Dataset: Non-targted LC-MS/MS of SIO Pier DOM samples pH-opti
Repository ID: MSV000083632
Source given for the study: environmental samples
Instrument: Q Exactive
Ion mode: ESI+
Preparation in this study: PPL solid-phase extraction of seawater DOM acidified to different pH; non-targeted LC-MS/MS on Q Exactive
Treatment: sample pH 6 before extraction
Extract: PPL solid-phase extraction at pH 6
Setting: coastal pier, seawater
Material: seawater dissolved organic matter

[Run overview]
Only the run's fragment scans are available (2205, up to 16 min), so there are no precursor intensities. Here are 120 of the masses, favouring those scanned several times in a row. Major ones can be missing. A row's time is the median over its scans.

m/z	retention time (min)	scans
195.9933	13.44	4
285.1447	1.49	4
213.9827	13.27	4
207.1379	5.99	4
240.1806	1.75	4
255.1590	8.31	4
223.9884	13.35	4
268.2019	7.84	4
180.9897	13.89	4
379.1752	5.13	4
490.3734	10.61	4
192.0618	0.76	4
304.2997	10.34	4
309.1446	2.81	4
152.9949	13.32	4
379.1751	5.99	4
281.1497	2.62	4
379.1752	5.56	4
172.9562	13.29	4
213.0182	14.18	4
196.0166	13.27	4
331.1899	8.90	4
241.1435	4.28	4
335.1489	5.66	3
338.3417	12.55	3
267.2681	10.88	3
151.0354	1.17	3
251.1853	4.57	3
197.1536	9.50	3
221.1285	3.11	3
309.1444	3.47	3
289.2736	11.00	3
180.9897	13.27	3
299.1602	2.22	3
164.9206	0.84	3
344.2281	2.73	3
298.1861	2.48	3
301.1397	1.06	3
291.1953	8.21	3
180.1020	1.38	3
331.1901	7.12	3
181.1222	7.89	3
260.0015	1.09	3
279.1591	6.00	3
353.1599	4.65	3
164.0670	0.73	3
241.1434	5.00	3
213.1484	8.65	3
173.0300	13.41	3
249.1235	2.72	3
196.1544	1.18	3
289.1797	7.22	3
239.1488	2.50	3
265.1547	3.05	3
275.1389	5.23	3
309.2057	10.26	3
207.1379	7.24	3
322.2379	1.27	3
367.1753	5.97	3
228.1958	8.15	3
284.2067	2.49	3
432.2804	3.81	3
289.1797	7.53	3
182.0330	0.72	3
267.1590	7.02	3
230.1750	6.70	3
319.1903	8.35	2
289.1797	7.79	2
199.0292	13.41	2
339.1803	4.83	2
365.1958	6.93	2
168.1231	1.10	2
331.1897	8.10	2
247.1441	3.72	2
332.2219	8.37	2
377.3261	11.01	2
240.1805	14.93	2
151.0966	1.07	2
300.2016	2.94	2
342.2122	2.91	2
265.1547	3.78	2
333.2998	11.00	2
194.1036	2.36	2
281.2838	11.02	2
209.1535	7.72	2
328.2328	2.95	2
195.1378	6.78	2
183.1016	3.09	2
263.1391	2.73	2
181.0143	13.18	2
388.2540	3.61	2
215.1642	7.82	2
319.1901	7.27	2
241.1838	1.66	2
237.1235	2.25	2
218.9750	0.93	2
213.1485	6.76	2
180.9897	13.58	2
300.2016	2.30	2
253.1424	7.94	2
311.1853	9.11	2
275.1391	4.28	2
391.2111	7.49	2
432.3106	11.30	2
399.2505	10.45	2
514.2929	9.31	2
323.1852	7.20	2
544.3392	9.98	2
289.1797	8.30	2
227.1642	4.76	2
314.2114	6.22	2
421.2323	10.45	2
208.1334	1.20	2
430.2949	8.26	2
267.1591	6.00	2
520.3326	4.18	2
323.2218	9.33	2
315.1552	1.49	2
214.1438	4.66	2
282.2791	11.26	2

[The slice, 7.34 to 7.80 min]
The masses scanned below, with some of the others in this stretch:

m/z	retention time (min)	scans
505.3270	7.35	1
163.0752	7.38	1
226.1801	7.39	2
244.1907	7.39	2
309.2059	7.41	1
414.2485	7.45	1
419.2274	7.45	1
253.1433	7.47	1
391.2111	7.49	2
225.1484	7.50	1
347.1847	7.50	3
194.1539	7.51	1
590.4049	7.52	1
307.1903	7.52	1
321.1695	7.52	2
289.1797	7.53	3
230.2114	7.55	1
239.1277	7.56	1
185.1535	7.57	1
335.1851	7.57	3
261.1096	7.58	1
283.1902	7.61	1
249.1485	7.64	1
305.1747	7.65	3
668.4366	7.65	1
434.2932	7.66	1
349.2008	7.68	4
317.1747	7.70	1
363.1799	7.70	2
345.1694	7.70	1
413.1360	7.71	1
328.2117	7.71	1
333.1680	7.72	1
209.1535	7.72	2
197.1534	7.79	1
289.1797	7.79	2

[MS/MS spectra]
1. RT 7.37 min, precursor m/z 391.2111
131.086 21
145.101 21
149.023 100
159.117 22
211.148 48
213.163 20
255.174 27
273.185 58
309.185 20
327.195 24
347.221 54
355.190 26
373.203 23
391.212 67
The ion is C22H31O6+.
Peaks:
- m/z 131.086 C10H11+
- m/z 145.101 C11H13+
- m/z 149.023 C8H5O3+
- m/z 159.117 C12H15+
- m/z 211.148 C16H19+
- m/z 213.163 C16H21+
- m/z 255.174 C18H23O+
- m/z 273.185 C18H25O2+
- m/z 309.185 C21H25O2+
- m/z 327.195 C21H27O3+
- m/z 347.221 C21H31O4+
- m/z 355.190 C22H27O4+
- m/z 391.212 C22H31O6+ precursor

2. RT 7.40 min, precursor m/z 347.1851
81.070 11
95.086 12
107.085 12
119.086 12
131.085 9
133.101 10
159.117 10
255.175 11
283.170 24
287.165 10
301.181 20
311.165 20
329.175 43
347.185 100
The ion is C20H27O5+.
Peaks:
- m/z 81.070 C6H9+
- m/z 95.086 C7H11+
- m/z 107.085 C8H11+
- m/z 119.086 C9H11+
- m/z 131.085 C10H11+
- m/z 133.101 C10H13+
- m/z 159.117 C12H15+
- m/z 255.175 C18H23O+
- m/z 287.165 C18H23O3+
- m/z 329.175 C20H25O4+
- m/z 347.185 C20H27O5+ precursor

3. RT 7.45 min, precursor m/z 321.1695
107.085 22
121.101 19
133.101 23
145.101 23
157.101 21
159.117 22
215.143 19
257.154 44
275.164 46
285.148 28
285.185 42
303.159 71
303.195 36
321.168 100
The ion is C18H25O5+.
Peaks:
- m/z 107.085 C8H11+
- m/z 121.101 C9H13+
- m/z 133.101 C10H13+
- m/z 145.101 C11H13+
- m/z 157.101 C12H13+
- m/z 159.117 C12H15+
- m/z 215.143 C15H19O+
- m/z 257.154 C17H21O2+
- m/z 275.164 C17H23O3+
- m/z 285.148 C18H21O3+
- m/z 303.159 C18H23O4+
- m/z 321.168 C18H25O5+ precursor

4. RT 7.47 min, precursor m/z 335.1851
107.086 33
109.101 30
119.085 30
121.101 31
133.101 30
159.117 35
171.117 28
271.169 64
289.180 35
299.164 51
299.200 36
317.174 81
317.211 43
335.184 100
The ion is C19H27O5+.
Peaks:
- m/z 107.086 C8H11+
- m/z 109.101 C8H13+
- m/z 119.085 C9H11+
- m/z 121.101 C9H13+
- m/z 133.101 C10H13+
- m/z 159.117 C12H15+
- m/z 171.117 C13H15+
- m/z 271.169 C18H23O2+
- m/z 289.180 C18H25O3+
- m/z 299.164 C19H23O3+
- m/z 317.174 C19H25O4+
- m/z 335.184 C19H27O5+ precursor

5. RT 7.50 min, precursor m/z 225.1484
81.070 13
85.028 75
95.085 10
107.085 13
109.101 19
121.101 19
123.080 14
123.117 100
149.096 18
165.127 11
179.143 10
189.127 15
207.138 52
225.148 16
C13H21O3+; most likely C13H20O3 as [M+H]+. No structure assigned.
Peaks:
- m/z 81.070 C6H9+
- m/z 85.028 C4H5O2+
- m/z 95.085 C7H11+
- m/z 107.085 C8H11+
- m/z 109.101 C8H13+
- m/z 121.101 C9H13+
- m/z 123.080 C8H11O+
- m/z 123.117 C9H15+
- m/z 149.096 C10H13O+
- m/z 165.127 C11H17O+
- m/z 179.143 C12H19O+
- m/z 189.127 C13H17O+
- m/z 207.138 C13H19O2+
- m/z 225.148 C13H21O3+ precursor

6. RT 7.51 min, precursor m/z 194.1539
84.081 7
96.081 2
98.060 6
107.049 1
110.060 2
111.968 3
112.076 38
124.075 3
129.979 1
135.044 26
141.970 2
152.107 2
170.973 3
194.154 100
The ion is C12H20NO+.
Peaks:
- m/z 84.081 C5H10N+
- m/z 96.081 C6H10N+
- m/z 98.060 C5H8NO+
- m/z 110.060 C6H8NO+
- m/z 112.076 C6H10NO+
- m/z 124.075 C7H10NO+
- m/z 152.107 C9H14NO+
- m/z 194.154 C12H20NO+ precursor

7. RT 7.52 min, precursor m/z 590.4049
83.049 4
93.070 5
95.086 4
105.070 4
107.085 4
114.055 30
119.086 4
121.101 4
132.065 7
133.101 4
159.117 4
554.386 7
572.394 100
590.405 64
The ion is C34H56NO7+.
Peaks:
- m/z 93.070 C7H9+
- m/z 95.086 C7H11+
- m/z 105.070 C8H9+
- m/z 107.085 C8H11+
- m/z 114.055 C5H8NO2+
- m/z 119.086 C9H11+
- m/z 132.065 C5H10NO3+
- m/z 572.394 C34H54NO6+
- m/z 590.405 C34H56NO7+ precursor

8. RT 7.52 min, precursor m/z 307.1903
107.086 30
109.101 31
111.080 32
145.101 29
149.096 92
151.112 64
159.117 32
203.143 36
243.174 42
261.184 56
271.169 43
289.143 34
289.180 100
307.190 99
The ion is C18H27O4+.
Peaks:
- m/z 107.086 C8H11+
- m/z 109.101 C8H13+
- m/z 111.080 C7H11O+
- m/z 145.101 C11H13+
- m/z 149.096 C10H13O+
- m/z 151.112 C10H15O+
- m/z 159.117 C12H15+
- m/z 203.143 C14H19O+
- m/z 243.174 C17H23O+
- m/z 261.184 C17H25O2+
- m/z 271.169 C18H23O2+
- m/z 289.180 C18H25O3+
- m/z 307.190 C18H27O4+ precursor

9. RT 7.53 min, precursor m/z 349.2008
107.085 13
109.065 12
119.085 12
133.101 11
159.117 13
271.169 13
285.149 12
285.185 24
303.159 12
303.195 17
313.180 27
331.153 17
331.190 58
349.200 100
C20H29O5+; most likely C20H28O5 as [M+H]+. No structure assigned.
Peaks:
- m/z 107.085 C8H11+
- m/z 109.065 C7H9O+
- m/z 119.085 C9H11+
- m/z 133.101 C10H13+
- m/z 159.117 C12H15+
- m/z 271.169 C18H23O2+
- m/z 285.149 C18H21O3+
- m/z 285.185 C19H25O2+
- m/z 303.159 C18H23O4+
- m/z 303.195 C19H27O3+
- m/z 313.180 C20H25O3+
- m/z 331.190 C20H27O4+
- m/z 349.200 C20H29O5+ precursor

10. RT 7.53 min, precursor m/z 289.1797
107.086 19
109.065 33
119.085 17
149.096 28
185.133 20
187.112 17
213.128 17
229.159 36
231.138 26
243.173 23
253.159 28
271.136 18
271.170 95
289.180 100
The ion is C18H25O3+.
Peaks:
- m/z 107.086 C8H11+
- m/z 109.065 C7H9O+
- m/z 119.085 C9H11+
- m/z 149.096 C10H13O+
- m/z 185.133 C14H17+
- m/z 187.112 C13H15O+
- m/z 213.128 C15H17O+
- m/z 229.159 C16H21O+
- m/z 231.138 C15H19O2+
- m/z 243.173 C17H23O+
- m/z 253.159 C18H21O+
- m/z 271.170 C18H23O2+
- m/z 289.180 C18H25O3+ precursor

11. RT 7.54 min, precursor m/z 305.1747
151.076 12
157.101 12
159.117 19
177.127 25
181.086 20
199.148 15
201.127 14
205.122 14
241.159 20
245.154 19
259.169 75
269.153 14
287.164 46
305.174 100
Level 3: related to the [M+H]+ ion of parthenolide, C=C1C(=O)OC2C1CCC(C)=CCCC1(C)OC21, with +C3H4O (+56.0262 Da). Formula C18H24O4, [M+H]+. The link is tentative.
Peaks:
- m/z 151.076 C9H11O2+
- m/z 157.101 C12H13+
- m/z 159.117 C12H15+
- m/z 177.127 C12H17O+
- m/z 201.127 C14H17O+
- m/z 241.159 C17H21O+
- m/z 245.154 C16H21O2+
- m/z 259.169 C17H23O2+
- m/z 269.153 C18H21O2+
- m/z 287.164 C18H23O3+
- m/z 305.174 C18H25O4+ precursor

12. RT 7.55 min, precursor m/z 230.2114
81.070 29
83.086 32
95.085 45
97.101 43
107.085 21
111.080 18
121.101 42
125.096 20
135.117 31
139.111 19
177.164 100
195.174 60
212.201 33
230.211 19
The ion is C13H28NO2+. Class: Fatty Acyls.
Peaks:
- m/z 81.070 C6H9+
- m/z 83.086 C6H11+
- m/z 95.085 C7H11+
- m/z 97.101 C7H13+
- m/z 107.085 C8H11+
- m/z 111.080 C7H11O+
- m/z 121.101 C9H13+
- m/z 125.096 C8H13O+
- m/z 135.117 C10H15+
- m/z 177.164 C13H21+
- m/z 195.174 C13H23O+
- m/z 212.201 C13H26NO+
- m/z 230.211 C13H28NO2+ precursor

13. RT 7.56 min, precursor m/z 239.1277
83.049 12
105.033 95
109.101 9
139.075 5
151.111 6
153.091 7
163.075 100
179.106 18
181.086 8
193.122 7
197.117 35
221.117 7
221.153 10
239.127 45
C13H19O4+; most likely C13H18O4 as [M+H]+. No structure assigned. Class: Benzene and substituted derivatives.
Peaks:
- m/z 83.049 C5H7O+
- m/z 105.033 C7H5O+
- m/z 109.101 C8H13+
- m/z 139.075 C8H11O2+
- m/z 151.111 C10H15O+
- m/z 153.091 C9H13O2+
- m/z 163.075 C10H11O2+
- m/z 179.106 C11H15O2+
- m/z 181.086 C10H13O3+
- m/z 193.122 C12H17O2+
- m/z 197.117 C11H17O3+
- m/z 221.117 C13H17O3+
- m/z 239.127 C13H19O4+ precursor

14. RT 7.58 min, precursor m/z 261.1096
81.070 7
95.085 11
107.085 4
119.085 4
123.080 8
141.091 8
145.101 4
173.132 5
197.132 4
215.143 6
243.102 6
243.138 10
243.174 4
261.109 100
Comes out with scan 13, and together they fit one molecule, C13H18O4, as [M+H]+ there and [M+Na]+ here. That would make the ion C13H18NaO4+.
Peaks:
- m/z 81.070 C6H9+
- m/z 95.085 C7H11+
- m/z 107.085 C8H11+
- m/z 119.085 C9H11+
- m/z 123.080 C8H11O+
- m/z 141.091 C8H13O2+
- m/z 145.101 C11H13+
- m/z 261.109 C13H18NaO4+ precursor

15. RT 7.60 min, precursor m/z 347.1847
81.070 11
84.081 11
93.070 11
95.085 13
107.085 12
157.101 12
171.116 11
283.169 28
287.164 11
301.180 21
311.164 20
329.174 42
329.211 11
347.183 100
Level 4: C20H27O5+.
Peaks:
- m/z 81.070 C6H9+
- m/z 93.070 C7H9+
- m/z 95.085 C7H11+
- m/z 107.085 C8H11+
- m/z 157.101 C12H13+
- m/z 171.116 C13H15+
- m/z 283.169 C19H23O2+
- m/z 287.164 C18H23O3+
- m/z 301.180 C19H25O3+
- m/z 311.164 C20H23O3+
- m/z 329.174 C20H25O4+
- m/z 347.183 C20H27O5+ precursor

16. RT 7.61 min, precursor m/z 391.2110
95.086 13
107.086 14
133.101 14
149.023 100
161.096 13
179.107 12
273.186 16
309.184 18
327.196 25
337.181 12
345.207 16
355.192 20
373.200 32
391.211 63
The ion is C22H31O6+.
Peaks:
- m/z 95.086 C7H11+
- m/z 107.086 C8H11+
- m/z 133.101 C10H13+
- m/z 149.023 C8H5O3+
- m/z 161.096 C11H13O+
- m/z 179.107 C11H15O2+
- m/z 309.184 C21H25O2+
- m/z 327.196 C21H27O3+
- m/z 337.181 C22H25O3+
- m/z 373.200 C22H29O5+
- m/z 391.211 C22H31O6+ precursor

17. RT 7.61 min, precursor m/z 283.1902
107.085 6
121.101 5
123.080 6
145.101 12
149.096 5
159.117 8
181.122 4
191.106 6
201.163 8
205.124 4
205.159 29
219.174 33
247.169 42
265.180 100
C16H27O4+; most likely C16H26O4 as [M+H]+. No structure assigned.
Peaks:
- m/z 107.085 C8H11+
- m/z 121.101 C9H13+
- m/z 123.080 C8H11O+
- m/z 145.101 C11H13+
- m/z 149.096 C10H13O+
- m/z 181.122 C11H17O2+
- m/z 201.163 C15H21+
- m/z 205.159 C14H21O+
- m/z 219.174 C15H23O+
- m/z 247.169 C16H23O2+
- m/z 265.180 C16H25O3+

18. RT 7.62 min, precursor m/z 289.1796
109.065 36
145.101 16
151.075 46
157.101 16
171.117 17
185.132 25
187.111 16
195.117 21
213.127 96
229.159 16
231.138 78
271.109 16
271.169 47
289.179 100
The ion is C18H25O3+.
Peaks:
- m/z 109.065 C7H9O+
- m/z 145.101 C11H13+
- m/z 151.075 C9H11O2+
- m/z 157.101 C12H13+
- m/z 171.117 C13H15+
- m/z 185.132 C14H17+
- m/z 187.111 C13H15O+
- m/z 195.117 C15H15+
- m/z 213.127 C15H17O+
- m/z 229.159 C16H21O+
- m/z 231.138 C15H19O2+
- m/z 271.169 C18H23O2+
- m/z 289.179 C18H25O3+ precursor

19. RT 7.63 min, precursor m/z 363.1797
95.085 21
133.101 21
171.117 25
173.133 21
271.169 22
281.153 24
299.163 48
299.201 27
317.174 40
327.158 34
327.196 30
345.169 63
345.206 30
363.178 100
C20H27O6+; most likely C20H26O6 as [M+H]+. No structure assigned.
Peaks:
- m/z 95.085 C7H11+
- m/z 133.101 C10H13+
- m/z 171.117 C13H15+
- m/z 173.133 C13H17+
- m/z 271.169 C18H23O2+
- m/z 281.153 C19H21O2+
- m/z 299.163 C19H23O3+
- m/z 317.174 C19H25O4+
- m/z 327.158 C20H23O4+
- m/z 345.169 C20H25O5+
- m/z 363.178 C20H27O6+ precursor

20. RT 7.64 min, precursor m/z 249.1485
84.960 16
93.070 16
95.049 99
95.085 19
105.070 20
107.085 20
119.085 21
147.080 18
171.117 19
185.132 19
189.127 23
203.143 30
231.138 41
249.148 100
C15H21O3+; most likely C15H20O3 as [M+H]+. No structure assigned. Class: Prenol lipids.
Peaks:
- m/z 93.070 C7H9+
- m/z 95.049 C6H7O+
- m/z 95.085 C7H11+
- m/z 105.070 C8H9+
- m/z 107.085 C8H11+
- m/z 119.085 C9H11+
- m/z 147.080 C10H11O+
- m/z 171.117 C13H15+
- m/z 185.132 C14H17+
- m/z 189.127 C13H17O+
- m/z 203.143 C14H19O+
- m/z 231.138 C15H19O2+
- m/z 249.148 C15H21O3+ precursor

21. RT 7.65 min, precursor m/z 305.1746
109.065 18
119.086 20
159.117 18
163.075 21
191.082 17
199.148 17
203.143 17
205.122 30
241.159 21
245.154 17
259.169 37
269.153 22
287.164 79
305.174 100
The ion is C18H25O4+.
Chance of each structure for C18H24O4 [M+H]+:
- 0.07 C=C1CCC(C2CC(=O)OC2=O)C(=O)CCC2C1CC2(C)C
- 0.06 CC(C=CC1(O)C(C)=C(C2CC2)C(=O)CC1(C)C)=CC(=O)O
- 0.87 other
Peaks:
- m/z 109.065 C7H9O+
- m/z 119.086 C9H11+
- m/z 159.117 C12H15+
- m/z 163.075 C10H11O2+
- m/z 199.148 C15H19+
- m/z 203.143 C14H19O+
- m/z 205.122 C13H17O2+
- m/z 241.159 C17H21O+
- m/z 245.154 C16H21O2+
- m/z 259.169 C17H23O2+
- m/z 269.153 C18H21O2+
- m/z 287.164 C18H23O3+
- m/z 305.174 C18H25O4+ precursor

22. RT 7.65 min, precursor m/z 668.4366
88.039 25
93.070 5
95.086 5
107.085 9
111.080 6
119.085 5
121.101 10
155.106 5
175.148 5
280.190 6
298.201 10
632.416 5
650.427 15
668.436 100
Tentative composition C36H62NO10+.
Peaks:
- m/z 88.039 C3H6NO2+
- m/z 93.070 C7H9+
- m/z 95.086 C7H11+
- m/z 107.085 C8H11+
- m/z 111.080 C7H11O+
- m/z 119.085 C9H11+
- m/z 121.101 C9H13+
- m/z 155.106 C9H15O2+
- m/z 175.148 C13H19+
- m/z 280.190 C16H26NO3+
- m/z 298.201 C16H28NO4+
- m/z 632.416 C36H58NO8+
- m/z 650.427 C36H60NO9+
- m/z 668.436 C36H62NO10+ precursor

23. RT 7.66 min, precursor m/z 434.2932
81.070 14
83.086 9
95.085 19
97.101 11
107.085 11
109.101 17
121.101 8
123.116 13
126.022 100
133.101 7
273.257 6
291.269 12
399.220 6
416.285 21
A weak lead: FA 20:1;O amide of taurine, C22H43NO5S, [M+H]+.
Peaks:
- m/z 81.070 C6H9+
- m/z 83.086 C6H11+
- m/z 95.085 C7H11+
- m/z 97.101 C7H13+
- m/z 107.085 C8H11+
- m/z 109.101 C8H13+
- m/z 121.101 C9H13+
- m/z 123.116 C9H15+
- m/z 126.022 C2H8NO3S+
- m/z 133.101 C10H13+
- m/z 273.257 C20H33+

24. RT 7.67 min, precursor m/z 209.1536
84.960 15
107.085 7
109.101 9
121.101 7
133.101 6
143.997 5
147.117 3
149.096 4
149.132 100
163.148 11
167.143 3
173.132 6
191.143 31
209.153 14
C13H21O2+; most likely C13H20O2 as [M+H]+. No structure assigned.
Peaks:
- m/z 107.085 C8H11+
- m/z 109.101 C8H13+
- m/z 121.101 C9H13+
- m/z 133.101 C10H13+
- m/z 149.096 C10H13O+
- m/z 149.132 C11H17+
- m/z 163.148 C12H19+
- m/z 173.132 C13H17+
- m/z 191.143 C13H19O+
- m/z 209.153 C13H21O2+ precursor

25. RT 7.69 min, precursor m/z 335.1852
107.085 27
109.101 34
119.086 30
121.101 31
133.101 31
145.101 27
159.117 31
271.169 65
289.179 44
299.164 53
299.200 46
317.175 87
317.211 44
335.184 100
The ion is C19H27O5+.
Peaks:
- m/z 107.085 C8H11+
- m/z 109.101 C8H13+
- m/z 119.086 C9H11+
- m/z 121.101 C9H13+
- m/z 133.101 C10H13+
- m/z 145.101 C11H13+
- m/z 159.117 C12H15+
- m/z 271.169 C18H23O2+
- m/z 289.179 C18H25O3+
- m/z 299.164 C19H23O3+
- m/z 317.175 C19H25O4+
- m/z 335.184 C19H27O5+ precursor

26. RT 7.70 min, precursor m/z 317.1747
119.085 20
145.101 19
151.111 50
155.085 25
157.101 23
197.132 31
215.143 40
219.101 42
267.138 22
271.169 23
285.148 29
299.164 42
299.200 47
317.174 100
The ion is C19H25O4+.
Peaks:
- m/z 119.085 C9H11+
- m/z 145.101 C11H13+
- m/z 151.111 C10H15O+
- m/z 155.085 C12H11+
- m/z 157.101 C12H13+
- m/z 197.132 C15H17+
- m/z 215.143 C15H19O+
- m/z 219.101 C13H15O3+
- m/z 267.138 C18H19O2+
- m/z 271.169 C18H23O2+
- m/z 285.148 C18H21O3+
- m/z 299.164 C19H23O3+
- m/z 317.174 C19H25O4+ precursor

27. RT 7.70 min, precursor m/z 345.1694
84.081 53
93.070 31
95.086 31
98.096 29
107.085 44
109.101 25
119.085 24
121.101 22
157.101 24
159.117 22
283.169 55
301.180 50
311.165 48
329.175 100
Neutral losses: CO2 to 301.180. Small ions: 159.117 C12H15+, 157.101 C12H13+, 121.101 C9H13+, 119.085 C9H11+, 109.101 C8H13+, 107.085 C8H11+, 98.096 C6H12N+, 95.086 C7H11+, 93.070 C7H9+, 84.081 C5H10N+. Possible markers: 84.081 (lysine or pipecolate immonium).

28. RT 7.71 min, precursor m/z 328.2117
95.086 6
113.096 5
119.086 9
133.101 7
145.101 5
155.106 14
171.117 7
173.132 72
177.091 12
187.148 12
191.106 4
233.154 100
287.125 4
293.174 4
C17H30NO5+; most likely C17H26O5 as [M+NH4]+. No structure assigned.
Peaks:
- m/z 95.086 C7H11+
- m/z 113.096 C7H13O+
- m/z 119.086 C9H11+
- m/z 133.101 C10H13+
- m/z 145.101 C11H13+
- m/z 155.106 C9H15O2+
- m/z 171.117 C13H15+
- m/z 173.132 C13H17+
- m/z 177.091 C11H13O2+
- m/z 187.148 C14H19+
- m/z 233.154 C15H21O2+

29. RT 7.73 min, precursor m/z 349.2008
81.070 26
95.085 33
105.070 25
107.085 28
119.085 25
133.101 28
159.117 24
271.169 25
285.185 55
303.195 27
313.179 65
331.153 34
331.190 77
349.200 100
C20H29O5+; most likely C20H28O5 as [M+H]+. No structure assigned.
Peaks:
- m/z 81.070 C6H9+
- m/z 95.085 C7H11+
- m/z 105.070 C8H9+
- m/z 107.085 C8H11+
- m/z 119.085 C9H11+
- m/z 133.101 C10H13+
- m/z 159.117 C12H15+
- m/z 271.169 C18H23O2+
- m/z 285.185 C19H25O2+
- m/z 303.195 C19H27O3+
- m/z 313.179 C20H25O3+
- m/z 331.190 C20H27O4+
- m/z 349.200 C20H29O5+ precursor

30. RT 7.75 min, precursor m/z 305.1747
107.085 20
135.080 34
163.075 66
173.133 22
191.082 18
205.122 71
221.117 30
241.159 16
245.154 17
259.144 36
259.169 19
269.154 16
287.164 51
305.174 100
The ion is C18H25O4+.
Peaks:
- m/z 107.085 C8H11+
- m/z 135.080 C9H11O+
- m/z 163.075 C10H11O2+
- m/z 173.133 C13H17+
- m/z 205.122 C13H17O2+
- m/z 221.117 C13H17O3+
- m/z 241.159 C17H21O+
- m/z 245.154 C16H21O2+
- m/z 259.169 C17H23O2+
- m/z 269.154 C18H21O2+
- m/z 287.164 C18H23O3+
- m/z 305.174 C18H25O4+ precursor

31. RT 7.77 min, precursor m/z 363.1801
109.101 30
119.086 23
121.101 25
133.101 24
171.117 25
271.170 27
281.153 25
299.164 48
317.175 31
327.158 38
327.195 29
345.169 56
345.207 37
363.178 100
Neutral losses: H2O to 345.169, 2 H2O to 327.158, CH2O2 to 317.175, CH2O2 + H2O to 299.164. Small ions: 171.117 C13H15+, 133.101 C10H13+, 121.101 C9H13+, 119.086 C9H11+, 109.101 C8H13+.

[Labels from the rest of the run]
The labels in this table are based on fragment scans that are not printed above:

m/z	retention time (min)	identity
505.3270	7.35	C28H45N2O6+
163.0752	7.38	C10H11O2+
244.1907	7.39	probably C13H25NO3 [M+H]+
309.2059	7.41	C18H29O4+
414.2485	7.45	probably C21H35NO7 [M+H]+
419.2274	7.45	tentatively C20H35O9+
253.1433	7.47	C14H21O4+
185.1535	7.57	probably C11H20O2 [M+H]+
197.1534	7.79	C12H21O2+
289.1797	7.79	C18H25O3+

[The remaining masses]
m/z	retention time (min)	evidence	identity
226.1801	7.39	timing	probably [M+H-H2O]+ of the molecule that gives 244.1907 (C13H25NO3)
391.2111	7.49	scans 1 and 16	C22H31O6+
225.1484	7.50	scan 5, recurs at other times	probably C13H20O3 [M+H]+ (perhaps background, or a peak's tail)
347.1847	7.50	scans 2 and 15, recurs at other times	C20H27O5+ (perhaps background, or a peak's tail)
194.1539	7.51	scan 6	C12H20NO+
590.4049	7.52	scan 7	C34H56NO7+
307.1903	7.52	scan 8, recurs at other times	C18H27O4+ (perhaps background, or a peak's tail)
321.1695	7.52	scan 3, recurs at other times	C18H25O5+ (perhaps background, or a peak's tail)
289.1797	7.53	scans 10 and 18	C18H25O3+
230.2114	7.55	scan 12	C13H28NO2+
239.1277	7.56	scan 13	probably C13H18O4 [M+H]+
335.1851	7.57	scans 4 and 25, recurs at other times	C19H27O5+ (perhaps background, or a peak's tail)
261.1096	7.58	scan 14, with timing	probably [M+Na]+ of the molecule that gives 239.1277 (C13H18O4)
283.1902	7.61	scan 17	probably C16H26O4 [M+H]+
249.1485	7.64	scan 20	probably C15H20O3 [M+H]+
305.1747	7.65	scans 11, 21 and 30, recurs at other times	probably C18H24O4 [M+H]+ (perhaps background, or a peak's tail)
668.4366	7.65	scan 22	tentatively C36H62NO10+
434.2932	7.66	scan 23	tentatively FA 20:1;O amide of taurine, C22H43NO5S [M+H]+
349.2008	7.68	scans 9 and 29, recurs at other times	probably C20H28O5 [M+H]+ (perhaps background, or a peak's tail)
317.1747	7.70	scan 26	C19H25O4+
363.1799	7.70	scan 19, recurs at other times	probably C20H26O6 [M+H]+ (perhaps background, or a peak's tail)
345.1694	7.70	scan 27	unknown
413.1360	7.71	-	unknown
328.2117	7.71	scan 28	probably C17H26O5 [M+NH4]+
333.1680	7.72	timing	probably [M+Na]+ of the molecule that gives 328.2117 (C17H26O5)
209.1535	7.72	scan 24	probably C13H20O2 [M+H]+

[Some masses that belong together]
- At 7.39 min, 2 masses probably come from one molecule, C13H25NO3: 244.1907 [M+H]+ and 226.1801 [M+H-H2O]+.
- At 7.56 min, 2 masses probably come from one molecule, C13H18O4: 239.1277 [M+H]+ and 261.1096 [M+Na]+.
- At 7.71 min, 2 masses probably come from one molecule, C17H26O5: 328.2117 [M+NH4]+ and 333.1680 [M+Na]+.